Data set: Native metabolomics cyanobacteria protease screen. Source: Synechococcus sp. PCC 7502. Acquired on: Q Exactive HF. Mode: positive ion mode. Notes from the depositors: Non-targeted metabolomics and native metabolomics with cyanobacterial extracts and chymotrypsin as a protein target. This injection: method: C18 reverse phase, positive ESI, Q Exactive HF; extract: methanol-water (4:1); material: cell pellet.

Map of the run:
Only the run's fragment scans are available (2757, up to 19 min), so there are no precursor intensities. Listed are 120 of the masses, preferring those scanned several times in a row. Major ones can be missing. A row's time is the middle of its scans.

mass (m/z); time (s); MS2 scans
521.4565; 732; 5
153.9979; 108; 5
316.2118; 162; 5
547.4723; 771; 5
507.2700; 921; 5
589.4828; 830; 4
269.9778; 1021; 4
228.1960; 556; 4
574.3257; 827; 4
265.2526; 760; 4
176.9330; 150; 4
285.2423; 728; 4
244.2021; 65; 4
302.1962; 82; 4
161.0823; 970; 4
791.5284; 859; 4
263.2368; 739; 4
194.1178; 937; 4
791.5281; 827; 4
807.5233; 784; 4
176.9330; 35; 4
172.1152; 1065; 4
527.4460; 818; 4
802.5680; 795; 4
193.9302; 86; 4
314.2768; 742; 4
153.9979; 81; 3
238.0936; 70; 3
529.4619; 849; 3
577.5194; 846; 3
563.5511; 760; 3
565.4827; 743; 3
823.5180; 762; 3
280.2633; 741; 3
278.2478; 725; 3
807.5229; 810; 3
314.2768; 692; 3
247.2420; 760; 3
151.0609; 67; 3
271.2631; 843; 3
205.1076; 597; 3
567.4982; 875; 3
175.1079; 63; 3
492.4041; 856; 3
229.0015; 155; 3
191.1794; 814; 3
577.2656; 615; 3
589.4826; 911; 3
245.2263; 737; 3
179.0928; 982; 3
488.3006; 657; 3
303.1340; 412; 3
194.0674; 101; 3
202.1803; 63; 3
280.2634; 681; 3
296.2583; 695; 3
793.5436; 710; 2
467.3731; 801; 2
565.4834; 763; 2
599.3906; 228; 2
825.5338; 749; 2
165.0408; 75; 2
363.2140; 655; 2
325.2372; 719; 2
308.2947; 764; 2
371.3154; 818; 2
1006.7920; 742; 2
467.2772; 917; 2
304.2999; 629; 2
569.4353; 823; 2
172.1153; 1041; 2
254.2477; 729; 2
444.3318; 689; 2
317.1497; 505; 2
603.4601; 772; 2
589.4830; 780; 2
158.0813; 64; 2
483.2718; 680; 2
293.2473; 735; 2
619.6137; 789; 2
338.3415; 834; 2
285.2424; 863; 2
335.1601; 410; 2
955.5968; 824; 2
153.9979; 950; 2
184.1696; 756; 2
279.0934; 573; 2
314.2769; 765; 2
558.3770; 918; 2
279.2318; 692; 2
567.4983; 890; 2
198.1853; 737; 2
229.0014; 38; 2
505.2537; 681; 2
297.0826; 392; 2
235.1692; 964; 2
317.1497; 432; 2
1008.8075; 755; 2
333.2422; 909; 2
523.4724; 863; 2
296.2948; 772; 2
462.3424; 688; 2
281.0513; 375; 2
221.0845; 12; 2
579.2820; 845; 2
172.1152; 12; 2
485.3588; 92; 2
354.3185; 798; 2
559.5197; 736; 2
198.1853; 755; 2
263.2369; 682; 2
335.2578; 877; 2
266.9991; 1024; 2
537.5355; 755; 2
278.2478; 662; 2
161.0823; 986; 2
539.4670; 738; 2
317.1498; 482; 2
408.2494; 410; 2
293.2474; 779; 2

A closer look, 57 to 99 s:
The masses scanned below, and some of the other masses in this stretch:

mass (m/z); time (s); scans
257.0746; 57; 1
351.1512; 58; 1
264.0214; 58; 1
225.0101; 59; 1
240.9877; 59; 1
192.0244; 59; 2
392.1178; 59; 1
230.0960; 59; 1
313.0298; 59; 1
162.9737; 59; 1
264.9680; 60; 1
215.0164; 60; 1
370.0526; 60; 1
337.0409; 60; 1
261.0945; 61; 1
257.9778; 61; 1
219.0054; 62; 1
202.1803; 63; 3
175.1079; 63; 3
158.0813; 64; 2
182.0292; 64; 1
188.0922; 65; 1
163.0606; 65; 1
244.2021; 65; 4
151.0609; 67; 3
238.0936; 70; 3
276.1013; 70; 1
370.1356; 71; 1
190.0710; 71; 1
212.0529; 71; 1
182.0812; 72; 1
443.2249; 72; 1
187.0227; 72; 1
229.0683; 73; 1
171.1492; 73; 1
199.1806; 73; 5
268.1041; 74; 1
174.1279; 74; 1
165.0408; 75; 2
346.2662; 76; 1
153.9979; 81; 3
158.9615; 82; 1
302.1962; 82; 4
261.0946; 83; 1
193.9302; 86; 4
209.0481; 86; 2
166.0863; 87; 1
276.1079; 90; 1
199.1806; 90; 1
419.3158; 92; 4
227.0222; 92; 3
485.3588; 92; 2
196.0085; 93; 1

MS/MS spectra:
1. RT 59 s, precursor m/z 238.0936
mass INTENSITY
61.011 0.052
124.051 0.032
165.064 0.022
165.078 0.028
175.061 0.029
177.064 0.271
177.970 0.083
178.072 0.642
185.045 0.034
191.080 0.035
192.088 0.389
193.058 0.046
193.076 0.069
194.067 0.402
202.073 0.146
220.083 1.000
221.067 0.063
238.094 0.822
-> Putatively Biopterin (C9H11N5O3, [M+H]+): CC(O)C(O)c1cnc2[nH]c(N)nc(=O)c2n1 No standard was run, so an isomer is possible.
Annotated peaks: 124.051: C5H6N3O+; 165.078: C7H9N4O+ loss of C2H3NO2; 175.061: C8H7N4O+ loss of CH5NO2; 178.072: C7H8N5O+ loss of C2H4O2; 192.088: C8H10N5O+ loss of CH2O2; 194.067: C7H8N5O2+ loss of C2H4O; 202.073: C9H8N5O+ loss of 2 H2O; 220.083: C9H10N5O2+ loss of H2O; 221.067: C9H9N4O3+ loss of NH3; 238.094: C9H12N5O3+ (precursor)

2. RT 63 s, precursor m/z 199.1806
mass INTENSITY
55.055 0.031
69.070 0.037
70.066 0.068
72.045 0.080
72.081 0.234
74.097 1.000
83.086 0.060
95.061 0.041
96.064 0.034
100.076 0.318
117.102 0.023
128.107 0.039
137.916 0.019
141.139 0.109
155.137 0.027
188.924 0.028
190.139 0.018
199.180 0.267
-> Likely formula C11H22N2O ([M+H]+, ion C11H23N2O+).
Annotated peaks: 70.066: C4H8N+; 72.045: C3H6NO+; 72.081: C4H10N+; 74.097: C4H12N+; 83.086: C6H11+; 95.061: C5H7N2+; 100.076: C5H10NO+ loss of C6H13N; 141.139: C8H17N2+ loss of C3H6O; 199.180: C11H23N2O+ (precursor)
Ranked candidates for C11H22N2O [M+H]+: 3-cyclohexyl-1,1-diethylurea, CCN(CC)C(=O)NC1CCCCC1 23%; other 77%

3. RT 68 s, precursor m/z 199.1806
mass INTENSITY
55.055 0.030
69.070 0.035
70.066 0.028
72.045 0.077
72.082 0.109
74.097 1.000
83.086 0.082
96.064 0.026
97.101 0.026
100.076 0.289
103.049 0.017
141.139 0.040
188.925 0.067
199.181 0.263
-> Likely formula C11H22N2O ([M+H]+, ion C11H23N2O+). Likely class: Organic carbonic acids and derivatives.
Annotated peaks: 72.045: C3H6NO+; 72.082: C4H10N+; 74.097: C4H12N+; 83.086: C6H11+; 100.076: C5H10NO+ loss of C6H13N; 141.139: C8H17N2+ loss of C3H6O; 199.181: C11H23N2O+ (precursor)
Ranked candidates for C11H22N2O [M+H]+: 3-cyclohexyl-1,1-diethylurea, CCN(CC)C(=O)NC1CCCCC1 20%; other 80%

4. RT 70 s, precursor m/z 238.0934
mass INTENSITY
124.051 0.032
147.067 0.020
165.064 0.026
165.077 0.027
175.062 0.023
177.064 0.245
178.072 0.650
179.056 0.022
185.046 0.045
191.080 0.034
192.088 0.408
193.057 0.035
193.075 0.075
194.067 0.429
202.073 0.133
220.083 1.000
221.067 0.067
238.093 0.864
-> The ion is C9H12N5O3+.
Annotated peaks: 178.072: C7H8N5O+ loss of C2H4O2; 185.046: C9H5N4O+ loss of 2 H2O + NH3; 192.088: C8H10N5O+ loss of CH2O2; 194.067: C7H8N5O2+ loss of C2H4O; 202.073: C9H8N5O+ loss of 2 H2O; 220.083: C9H10N5O2+ loss of H2O; 221.067: C9H9N4O3+ loss of NH3; 238.093: C9H12N5O3+ (precursor)

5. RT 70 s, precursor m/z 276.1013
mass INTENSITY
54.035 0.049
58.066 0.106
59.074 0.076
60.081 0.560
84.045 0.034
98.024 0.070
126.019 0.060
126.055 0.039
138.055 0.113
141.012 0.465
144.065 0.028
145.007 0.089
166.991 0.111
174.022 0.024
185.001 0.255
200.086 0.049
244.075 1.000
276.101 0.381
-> Neutral losses: CH4O to 244.075. Low-mass fragments fit 126.019 C5H4NO3+, 98.024 C4H4NO2+, 60.081 C3H10N+. Formula: undetermined. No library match.

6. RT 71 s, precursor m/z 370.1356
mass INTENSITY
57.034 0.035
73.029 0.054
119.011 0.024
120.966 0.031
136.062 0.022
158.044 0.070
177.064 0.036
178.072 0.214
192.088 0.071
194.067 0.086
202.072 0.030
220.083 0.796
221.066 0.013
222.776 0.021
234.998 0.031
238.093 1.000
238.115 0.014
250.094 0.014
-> Likely formula C14H19N5O7 ([M+H]+, ion C14H20N5O7+).
Annotated peaks: 73.029: C3H5O2+

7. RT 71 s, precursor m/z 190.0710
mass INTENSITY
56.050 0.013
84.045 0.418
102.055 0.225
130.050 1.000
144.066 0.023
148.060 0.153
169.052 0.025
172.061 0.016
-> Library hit: N-acetyl-dl-glutamic acid; C7H11NO5; [M+H]+; CC(O)=NC(CCC(=O)O)C(=O)O. Stereochemistry is not determined.
Annotated peaks: 84.045: C4H6NO+; 102.055: C4H8NO2+ loss of C3H4O3; 130.050: C5H8NO3+ from *CC(N=C(C)O)C(=O)O; 144.066: C6H10NO3+ loss of CH2O2; 148.060: C5H10NO4+ loss of C2H2O; 172.061: C7H10NO4+ loss of H2O

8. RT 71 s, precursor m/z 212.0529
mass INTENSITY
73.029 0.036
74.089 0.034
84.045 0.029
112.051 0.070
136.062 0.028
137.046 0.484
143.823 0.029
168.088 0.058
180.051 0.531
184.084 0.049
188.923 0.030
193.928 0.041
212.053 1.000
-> Comes out with scan 7, and the two masses fit one molecule, C7H11NO5, as [M+H]+ there and [M+Na]+ here. The ion is then C7H11NNaO5+.

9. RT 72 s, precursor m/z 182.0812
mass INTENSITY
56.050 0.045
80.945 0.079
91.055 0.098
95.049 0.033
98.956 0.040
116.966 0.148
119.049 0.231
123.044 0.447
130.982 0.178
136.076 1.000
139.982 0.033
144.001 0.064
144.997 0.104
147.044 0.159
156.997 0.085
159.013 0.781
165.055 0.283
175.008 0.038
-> [M+H]+ of C9H11NO3, probably Tyrosine, NC(Cc1ccc(O)cc1)C(=O)O.
Annotated peaks: 56.050: C3H6N+; 91.055: C7H7+ benzyl/tropylium; 119.049: C8H7O+ loss of CH5NO2; 123.044: C7H7O2+ loss of C2H5NO; 136.076: C8H10NO+ tyrosine immonium; 147.044: C9H7O2+ loss of H2O + NH3; 165.055: C9H9O3+ loss of NH3
Ranked candidates for C9H11NO3 [M+H]+: Tyrosine, NC(Cc1ccc(O)cc1)C(=O)O 87%; other 13%

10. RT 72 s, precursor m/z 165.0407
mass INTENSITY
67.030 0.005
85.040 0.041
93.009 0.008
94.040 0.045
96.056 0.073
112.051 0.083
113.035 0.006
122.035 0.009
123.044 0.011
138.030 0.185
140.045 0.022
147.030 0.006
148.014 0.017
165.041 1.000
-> C6H4N4O2, seen as [M+H]+. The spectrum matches Lumazine, Oc1nc(O)c2nccnc2n1 (MSI level 2).
Annotated peaks: 67.030: C3H3N2+ loss of C3H2N2O2; 93.009: C4HN2O+ loss of C2H4N2O; 94.040: C4H4N3+ loss of C2HNO2; 122.035: C5H4N3O+ loss of HNCO; 138.030: C5H4N3O2+ loss of HCN; 165.041: C6H5N4O2+ (precursor)

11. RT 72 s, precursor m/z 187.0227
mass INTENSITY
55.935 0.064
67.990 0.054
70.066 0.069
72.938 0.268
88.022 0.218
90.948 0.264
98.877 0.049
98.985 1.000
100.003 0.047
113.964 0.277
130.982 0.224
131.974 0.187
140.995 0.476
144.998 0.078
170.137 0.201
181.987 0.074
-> Appears at about the same time as scan 10, and together they fit one molecule, C6H4N4O2, as [M+H]+ there and [M+Na]+ here. That would make the ion C6H4N4NaO2+.

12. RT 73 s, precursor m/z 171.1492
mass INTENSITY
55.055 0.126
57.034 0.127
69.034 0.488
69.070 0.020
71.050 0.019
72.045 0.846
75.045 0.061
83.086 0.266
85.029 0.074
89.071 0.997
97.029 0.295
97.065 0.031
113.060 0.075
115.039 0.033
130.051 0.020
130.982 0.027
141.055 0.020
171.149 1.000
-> Tentatively 3-Cyclohexyl-1,1-dimethylurea, CN(C)C(=O)NC1CCCCC1 or a related isomer (C9H18N2O, [M+H]+).
Annotated peaks: 55.055: C4H7+; 57.034: C3H5O+; 69.034: C4H5O+; 72.045: C3H6NO+ loss of C6H13N; 83.086: C6H11+ loss of C3H8N2O; 89.071: C3H9N2O+ loss of C6H10; 171.149: C9H19N2O+ (precursor)
Ranked candidates for C9H18N2O [M+H]+: 3-Cyclohexyl-1,1-dimethylurea, CN(C)C(=O)NC1CCCCC1 42%; other 58%

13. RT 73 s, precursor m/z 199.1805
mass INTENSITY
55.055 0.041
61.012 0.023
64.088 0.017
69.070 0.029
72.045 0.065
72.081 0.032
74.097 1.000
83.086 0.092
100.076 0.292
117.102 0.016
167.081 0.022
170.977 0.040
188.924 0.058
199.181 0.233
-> Likely formula C11H22N2O ([M+H]+, ion C11H23N2O+).
Annotated peaks: 55.055: C4H7+; 72.045: C3H6NO+; 74.097: C4H12N+; 83.086: C6H11+; 100.076: C5H10NO+ loss of C6H13N; 199.181: C11H23N2O+ (precursor)
Ranked candidates for C11H22N2O [M+H]+: 3-cyclohexyl-1,1-diethylurea, CCN(CC)C(=O)NC1CCCCC1 20%; other 80%

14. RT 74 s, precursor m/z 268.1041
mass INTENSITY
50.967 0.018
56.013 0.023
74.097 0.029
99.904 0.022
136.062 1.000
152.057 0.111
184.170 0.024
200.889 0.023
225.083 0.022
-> Likely formula C10H13N5O4 ([M+H]+, ion C10H14N5O4+).
Annotated peaks: 136.062: C5H6N5+; 152.057: C5H6N5O+
Ranked candidates for C10H13N5O4 [M+H]+: 2-(hydroxymethyl)-5-(2-imino-1H-purin-9-yl)oxolane-3,4-diol, N=c1nc2c(c[nH]1)ncn2C1OC(CO)C(O)C1O 11%; Adenosine, Nc1ncnc2c1ncn2C1OC(CO)C(O)C1O 6%; 2-(6-aminopurin-9-yl)oxane-3,4,5-triol, Nc1ncnc2c1ncn2C1OCC(O)C(O)C1O 5%; other 78%

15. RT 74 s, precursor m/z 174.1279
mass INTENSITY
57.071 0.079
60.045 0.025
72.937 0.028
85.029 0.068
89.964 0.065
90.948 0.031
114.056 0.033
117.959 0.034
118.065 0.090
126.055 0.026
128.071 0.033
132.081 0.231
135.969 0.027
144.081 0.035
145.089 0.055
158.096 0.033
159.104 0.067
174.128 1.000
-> [M+H]+ of C12H15N; best candidate, uncertain: 2,2,4-Trimethyl-1,2-dihydroquinoline, CC1=CC(C)(C)Nc2ccccc21.
Annotated peaks: 57.071: C4H9+; 118.065: C8H8N+ loss of C4H8; 132.081: C9H10N+ loss of C3H6; 144.081: C10H10N+ loss of C2H6; 145.089: C10H11N+•; 158.096: C11H12N+ loss of CH4; 159.104: C11H13N+•; 174.128: C12H16N+ (precursor)
Ranked candidates for C12H15N [M+H]+: 2,2,4-Trimethyl-1,2-dihydroquinoline, CC1=CC(C)(C)Nc2ccccc21 62%; 3-tert-butyl-1H-indole, CC(C)(C)c1c[nH]c2ccccc12 6%; 2-tert-butyl-3H-indole, CC(C)(C)C1=Nc2ccccc2C1 4%; other 28%

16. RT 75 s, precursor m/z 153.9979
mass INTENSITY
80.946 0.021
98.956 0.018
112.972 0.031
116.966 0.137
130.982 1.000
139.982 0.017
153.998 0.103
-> Likely inorganic or metal-containing ion.

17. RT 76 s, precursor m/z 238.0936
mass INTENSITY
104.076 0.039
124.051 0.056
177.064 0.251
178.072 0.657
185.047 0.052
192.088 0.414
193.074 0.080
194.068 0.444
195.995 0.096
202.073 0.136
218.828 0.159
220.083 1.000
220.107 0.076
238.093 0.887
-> C9H11N5O3, seen as [M+H]+. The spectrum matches Biopterin, CC(O)C(O)c1cnc2[nH]c(N)nc(=O)c2n1 (MSI level 2).
Annotated peaks: 177.064: C7H7N5O+•; 178.072: C7H8N5O+ loss of C2H4O2; 192.088: C8H10N5O+ loss of CH2O2; 194.068: C7H8N5O2+ loss of C2H4O; 202.073: C9H8N5O+ loss of 2 H2O; 220.083: C9H10N5O2+ loss of H2O; 238.093: C9H12N5O3+ (precursor)

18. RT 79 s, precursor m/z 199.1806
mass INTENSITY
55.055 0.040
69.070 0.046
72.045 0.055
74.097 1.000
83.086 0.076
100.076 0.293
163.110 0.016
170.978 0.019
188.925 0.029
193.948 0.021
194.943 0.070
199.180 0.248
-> Likely formula C11H22N2O ([M+H]+, ion C11H23N2O+).
Annotated peaks: 55.055: C4H7+; 69.070: C5H9+; 72.045: C3H6NO+; 74.097: C4H12N+; 83.086: C6H11+; 100.076: C5H10NO+ loss of C6H13N; 199.180: C11H23N2O+ (precursor)
Ranked candidates for C11H22N2O [M+H]+: 3-cyclohexyl-1,1-diethylurea, CCN(CC)C(=O)NC1CCCCC1 20%; other 80%

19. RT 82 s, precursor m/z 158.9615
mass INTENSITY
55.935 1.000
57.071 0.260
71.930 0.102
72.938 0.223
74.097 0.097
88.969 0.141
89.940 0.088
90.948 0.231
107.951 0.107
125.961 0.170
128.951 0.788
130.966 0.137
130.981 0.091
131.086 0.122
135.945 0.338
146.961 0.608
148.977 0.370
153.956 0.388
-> Likely salt cluster ion.

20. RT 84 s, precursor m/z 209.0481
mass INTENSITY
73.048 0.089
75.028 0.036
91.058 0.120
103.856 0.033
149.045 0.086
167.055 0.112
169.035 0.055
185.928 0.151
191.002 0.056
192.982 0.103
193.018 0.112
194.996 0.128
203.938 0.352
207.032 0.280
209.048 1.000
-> Likely siloxane background ion. This scan alone may not settle the call.

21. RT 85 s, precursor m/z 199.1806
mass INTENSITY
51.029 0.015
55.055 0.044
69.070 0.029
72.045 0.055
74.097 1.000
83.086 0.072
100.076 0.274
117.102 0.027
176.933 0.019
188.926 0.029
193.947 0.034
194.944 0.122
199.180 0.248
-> Likely formula C11H22N2O ([M+H]+, ion C11H23N2O+).
Annotated peaks: 55.055: C4H7+; 72.045: C3H6NO+; 74.097: C4H12N+; 83.086: C6H11+; 100.076: C5H10NO+ loss of C6H13N; 199.180: C11H23N2O+ (precursor)
Ranked candidates for C11H22N2O [M+H]+: 3-cyclohexyl-1,1-diethylurea, CCN(CC)C(=O)NC1CCCCC1 20%; other 80%

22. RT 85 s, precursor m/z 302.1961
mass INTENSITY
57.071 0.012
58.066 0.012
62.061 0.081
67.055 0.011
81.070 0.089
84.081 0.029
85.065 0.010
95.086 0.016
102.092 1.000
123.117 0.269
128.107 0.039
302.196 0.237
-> [M+H]+ of C15H27NO5; best candidate, uncertain: CC1(C)CC(OC(=O)CCC(=O)O)CC(C)(C)N1CCO.
Annotated peaks: 62.061: C2H8NO+; 81.070: C6H9+; 102.092: C5H12NO+; 123.117: C9H15+; 302.196: C15H28NO5+ (precursor)
Ranked candidates for C15H27NO5 [M+H]+: CC1(C)CC(OC(=O)CCC(=O)O)CC(C)(C)N1CCO 65%; CC1(C)CC(O)CC(C)(C)N1CCOC(=O)CCC(=O)O 5%; CCON1C(C)(C)CC(OC(=O)CCC(=O)O)CC1(C)C 4%; CC(O)N1C(C)(C)CC(OC(=O)CCC(=O)O)CC1(C)C 3%; other 23%

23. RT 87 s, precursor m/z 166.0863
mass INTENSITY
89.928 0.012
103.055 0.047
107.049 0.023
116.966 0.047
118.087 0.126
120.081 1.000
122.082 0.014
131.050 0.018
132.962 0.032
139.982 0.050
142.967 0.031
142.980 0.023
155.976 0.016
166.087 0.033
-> [M+H]+ of C9H11NO2; best candidate, uncertain: Phenylalanine, NC(Cc1ccccc1)C(=O)O.
Annotated peaks: 103.055: C8H7+ loss of CH5NO2; 120.081: C8H10N+ loss of CH2O2; 166.087: C9H12NO2+ (precursor)
Ranked candidates for C9H11NO2 [M+H]+: Phenylalanine, NC(Cc1ccccc1)C(=O)O 55%; other 45%

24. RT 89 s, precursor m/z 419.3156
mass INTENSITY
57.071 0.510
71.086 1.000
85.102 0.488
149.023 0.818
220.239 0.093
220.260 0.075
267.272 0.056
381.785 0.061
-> Low-mass fragments fit 85.102 C6H13+, 71.086 C5H11+. Formula: undetermined. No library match.

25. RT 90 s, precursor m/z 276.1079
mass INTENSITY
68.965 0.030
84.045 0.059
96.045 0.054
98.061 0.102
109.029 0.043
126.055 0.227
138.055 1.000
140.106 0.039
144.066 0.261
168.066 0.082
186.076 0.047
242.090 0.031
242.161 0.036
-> [M+H-H2O]+ of C11H19NO8, probably N-Acetylmuramic Acid, CC(=O)NC1C(O)OC(CO)C(O)C1OC(C)C(=O)O.
Annotated peaks: 84.045: C4H6NO+; 96.045: C5H6NO+; 98.061: C5H8NO+; 109.029: C6H5O2+; 126.055: C6H8NO2+; 138.055: C7H8NO2+; 144.066: C6H10NO3+; 168.066: C8H10NO3+; 186.076: C8H12NO4+ loss of C3H6O3
Ranked candidates: N-Acetylmuramic Acid, CC(=O)NC1C(O)OC(CO)C(O)C1OC(C)C(=O)O as [M+H-H2O]+ 77%; CC(O)=NC1C2OCC(O2)C(O)C1OC(C)C(=O)O as [M+H]+ 13%; other 10%

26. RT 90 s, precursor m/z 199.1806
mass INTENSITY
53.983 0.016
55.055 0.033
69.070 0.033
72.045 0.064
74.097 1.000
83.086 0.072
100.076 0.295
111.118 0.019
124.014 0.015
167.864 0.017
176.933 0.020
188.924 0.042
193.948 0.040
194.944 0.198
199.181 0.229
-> Likely formula C11H22N2O ([M+H]+, ion C11H23N2O+).
Annotated peaks: 72.045: C3H6NO+; 74.097: C4H12N+; 83.086: C6H11+; 100.076: C5H10NO+ loss of C6H13N; 199.181: C11H23N2O+ (precursor)
Ranked candidates for C11H22N2O [M+H]+: 3-cyclohexyl-1,1-diethylurea, CCN(CC)C(=O)NC1CCCCC1 20%; other 80%

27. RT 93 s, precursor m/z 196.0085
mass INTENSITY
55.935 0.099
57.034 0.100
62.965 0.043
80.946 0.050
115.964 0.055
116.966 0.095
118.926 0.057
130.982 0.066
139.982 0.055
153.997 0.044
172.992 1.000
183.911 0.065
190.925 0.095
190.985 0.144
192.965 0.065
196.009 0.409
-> Likely inorganic or metal-containing ion.

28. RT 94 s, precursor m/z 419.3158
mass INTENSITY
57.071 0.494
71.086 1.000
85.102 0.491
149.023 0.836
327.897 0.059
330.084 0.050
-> Level 4: C26H42O4 | [M+H]+.
Annotated peaks: 57.071: C4H9+; 71.086: C5H11+; 85.102: C6H13+; 149.023: C8H5O3+

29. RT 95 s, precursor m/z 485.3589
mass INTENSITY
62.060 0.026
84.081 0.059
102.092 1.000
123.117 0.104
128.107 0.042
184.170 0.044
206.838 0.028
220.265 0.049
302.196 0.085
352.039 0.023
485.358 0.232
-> [M+H]+ of C26H48N2O6, probably CC1(C)CC(OC(=O)CCC(=O)OC2CC(C)(C)N(CCO)C(C)(C)C2)CC(C)(C)N1CCO. Likely class: Piperidines.
Annotated peaks: 84.081: C5H10N+ tetrahydropyridinium (piperidine type); 102.092: C5H12NO+; 123.117: C9H15+; 128.107: C7H14NO+; 184.170: C11H22NO+ from *C1CC(C)(C)N(CCO)C(C)(C)C1; 485.358: C26H49N2O6+ (precursor)
Ranked candidates for C26H48N2O6 [M+H]+: CC1(C)CC(OC(=O)CCC(=O)OC2CC(C)(C)N(CCO)C(C)(C)C2)CC(C)(C)N1CCO 72%; CCON1C(C)(C)CC(OC(=O)CCC(=O)OC2CC(C)(C)N(OCC)C(C)(C)C2)CC1(C)C 4%; other 24%

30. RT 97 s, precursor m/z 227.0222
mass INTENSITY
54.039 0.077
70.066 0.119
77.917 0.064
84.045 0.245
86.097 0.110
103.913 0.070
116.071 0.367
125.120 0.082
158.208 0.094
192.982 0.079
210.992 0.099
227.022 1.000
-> Likely inorganic or metal-containing ion. This scan alone may not settle the call.

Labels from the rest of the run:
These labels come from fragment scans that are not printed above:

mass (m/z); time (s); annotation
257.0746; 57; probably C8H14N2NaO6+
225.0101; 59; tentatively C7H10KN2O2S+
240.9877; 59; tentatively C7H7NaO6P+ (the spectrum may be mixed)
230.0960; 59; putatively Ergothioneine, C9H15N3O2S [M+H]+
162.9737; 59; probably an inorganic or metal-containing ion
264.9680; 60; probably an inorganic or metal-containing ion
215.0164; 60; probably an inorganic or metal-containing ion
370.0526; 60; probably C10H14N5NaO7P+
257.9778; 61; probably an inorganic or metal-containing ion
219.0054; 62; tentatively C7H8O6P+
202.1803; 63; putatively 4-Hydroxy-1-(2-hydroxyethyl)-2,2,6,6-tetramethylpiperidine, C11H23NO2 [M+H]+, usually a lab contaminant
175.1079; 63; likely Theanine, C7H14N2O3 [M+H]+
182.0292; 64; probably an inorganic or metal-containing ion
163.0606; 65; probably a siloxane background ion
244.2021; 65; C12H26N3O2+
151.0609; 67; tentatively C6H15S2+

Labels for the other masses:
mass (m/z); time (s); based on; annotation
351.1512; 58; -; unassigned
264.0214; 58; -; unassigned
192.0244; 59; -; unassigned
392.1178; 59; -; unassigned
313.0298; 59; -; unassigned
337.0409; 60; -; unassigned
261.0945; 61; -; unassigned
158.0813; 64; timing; probably [M+H-NH3]+ of the molecule that gives 175.1079 (likely Theanine)
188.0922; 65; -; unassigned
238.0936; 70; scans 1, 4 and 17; putatively Biopterin, C9H11N5O3 [M+H]+
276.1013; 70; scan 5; unassigned
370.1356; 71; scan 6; probably C14H19N5O7 [M+H]+
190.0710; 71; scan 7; putatively N-acetyl-dl-glutamic acid, C7H11NO5 [M+H]+
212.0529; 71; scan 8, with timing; probably [M+Na]+ of the molecule that gives 190.0710 (putatively N-acetyl-dl-glutamic acid)
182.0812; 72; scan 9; likely Tyrosine, C9H11NO3 [M+H]+
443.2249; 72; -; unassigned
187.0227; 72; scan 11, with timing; probably [M+Na]+ of the molecule that gives 165.0408 (putatively Lumazine)
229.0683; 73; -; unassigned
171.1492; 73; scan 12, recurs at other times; tentatively 3-Cyclohexyl-1,1-dimethylurea or an isomer, C9H18N2O [M+H]+ (perhaps background, or a peak's tail)
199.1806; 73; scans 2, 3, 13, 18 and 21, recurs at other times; probably C11H22N2O [M+H]+ (perhaps background, or a peak's tail)
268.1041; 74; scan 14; probably C10H13N5O4 [M+H]+
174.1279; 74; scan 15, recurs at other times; tentatively 2,2,4-Trimethyl-1,2-dihydroquinoline, C12H15N [M+H]+, usually a lab contaminant (perhaps background, or a peak's tail)
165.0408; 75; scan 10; putatively Lumazine, C6H4N4O2 [M+H]+
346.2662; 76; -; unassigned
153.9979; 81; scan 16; probably an inorganic or metal-containing ion
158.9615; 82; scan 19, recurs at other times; probably a salt cluster ion (perhaps background, or a peak's tail)
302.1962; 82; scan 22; tentatively CC1(C)CC(OC(=O)CCC(=O)O)CC(C)(C)N1CCO, C15H27NO5 [M+H]+, usually a lab contaminant
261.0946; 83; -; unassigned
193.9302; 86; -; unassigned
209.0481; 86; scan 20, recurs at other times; probably a siloxane background ion (perhaps background, or a peak's tail)
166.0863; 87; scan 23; tentatively Phenylalanine, C9H11NO2 [M+H]+
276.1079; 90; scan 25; likely N-Acetylmuramic Acid, C11H19NO8 [M+H-H2O]+
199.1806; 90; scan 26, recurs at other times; probably C11H22N2O [M+H]+ (perhaps background, or a peak's tail)
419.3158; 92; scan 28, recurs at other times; probably C26H42O4 [M+H]+ (perhaps background, or a peak's tail)
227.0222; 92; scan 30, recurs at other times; probably an inorganic or metal-containing ion (perhaps background, or a peak's tail)
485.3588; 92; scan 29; likely CC1(C)CC(OC(=O)CCC(=O)OC2CC(C)(C)N(CCO)C(C)(C)C2)CC(C)(C)N1CCO, C26H48N2O6 [M+H]+, usually a lab contaminant
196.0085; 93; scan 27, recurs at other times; probably an inorganic or metal-containing ion (perhaps background, or a peak's tail)

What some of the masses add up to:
- At 63 s, 2 masses probably come from one molecule, likely Theanine (C7H14N2O3): 175.1079 [M+H]+ and 158.0813 [M+H-NH3]+.
- At 71 s, 2 masses probably come from one molecule, putatively N-acetyl-dl-glutamic acid (C7H11NO5): 190.0710 [M+H]+ and 212.0529 [M+Na]+.
- At 75 s, 2 masses probably come from one molecule, putatively Lumazine (C6H4N4O2): 165.0408 [M+H]+ and 187.0227 [M+Na]+.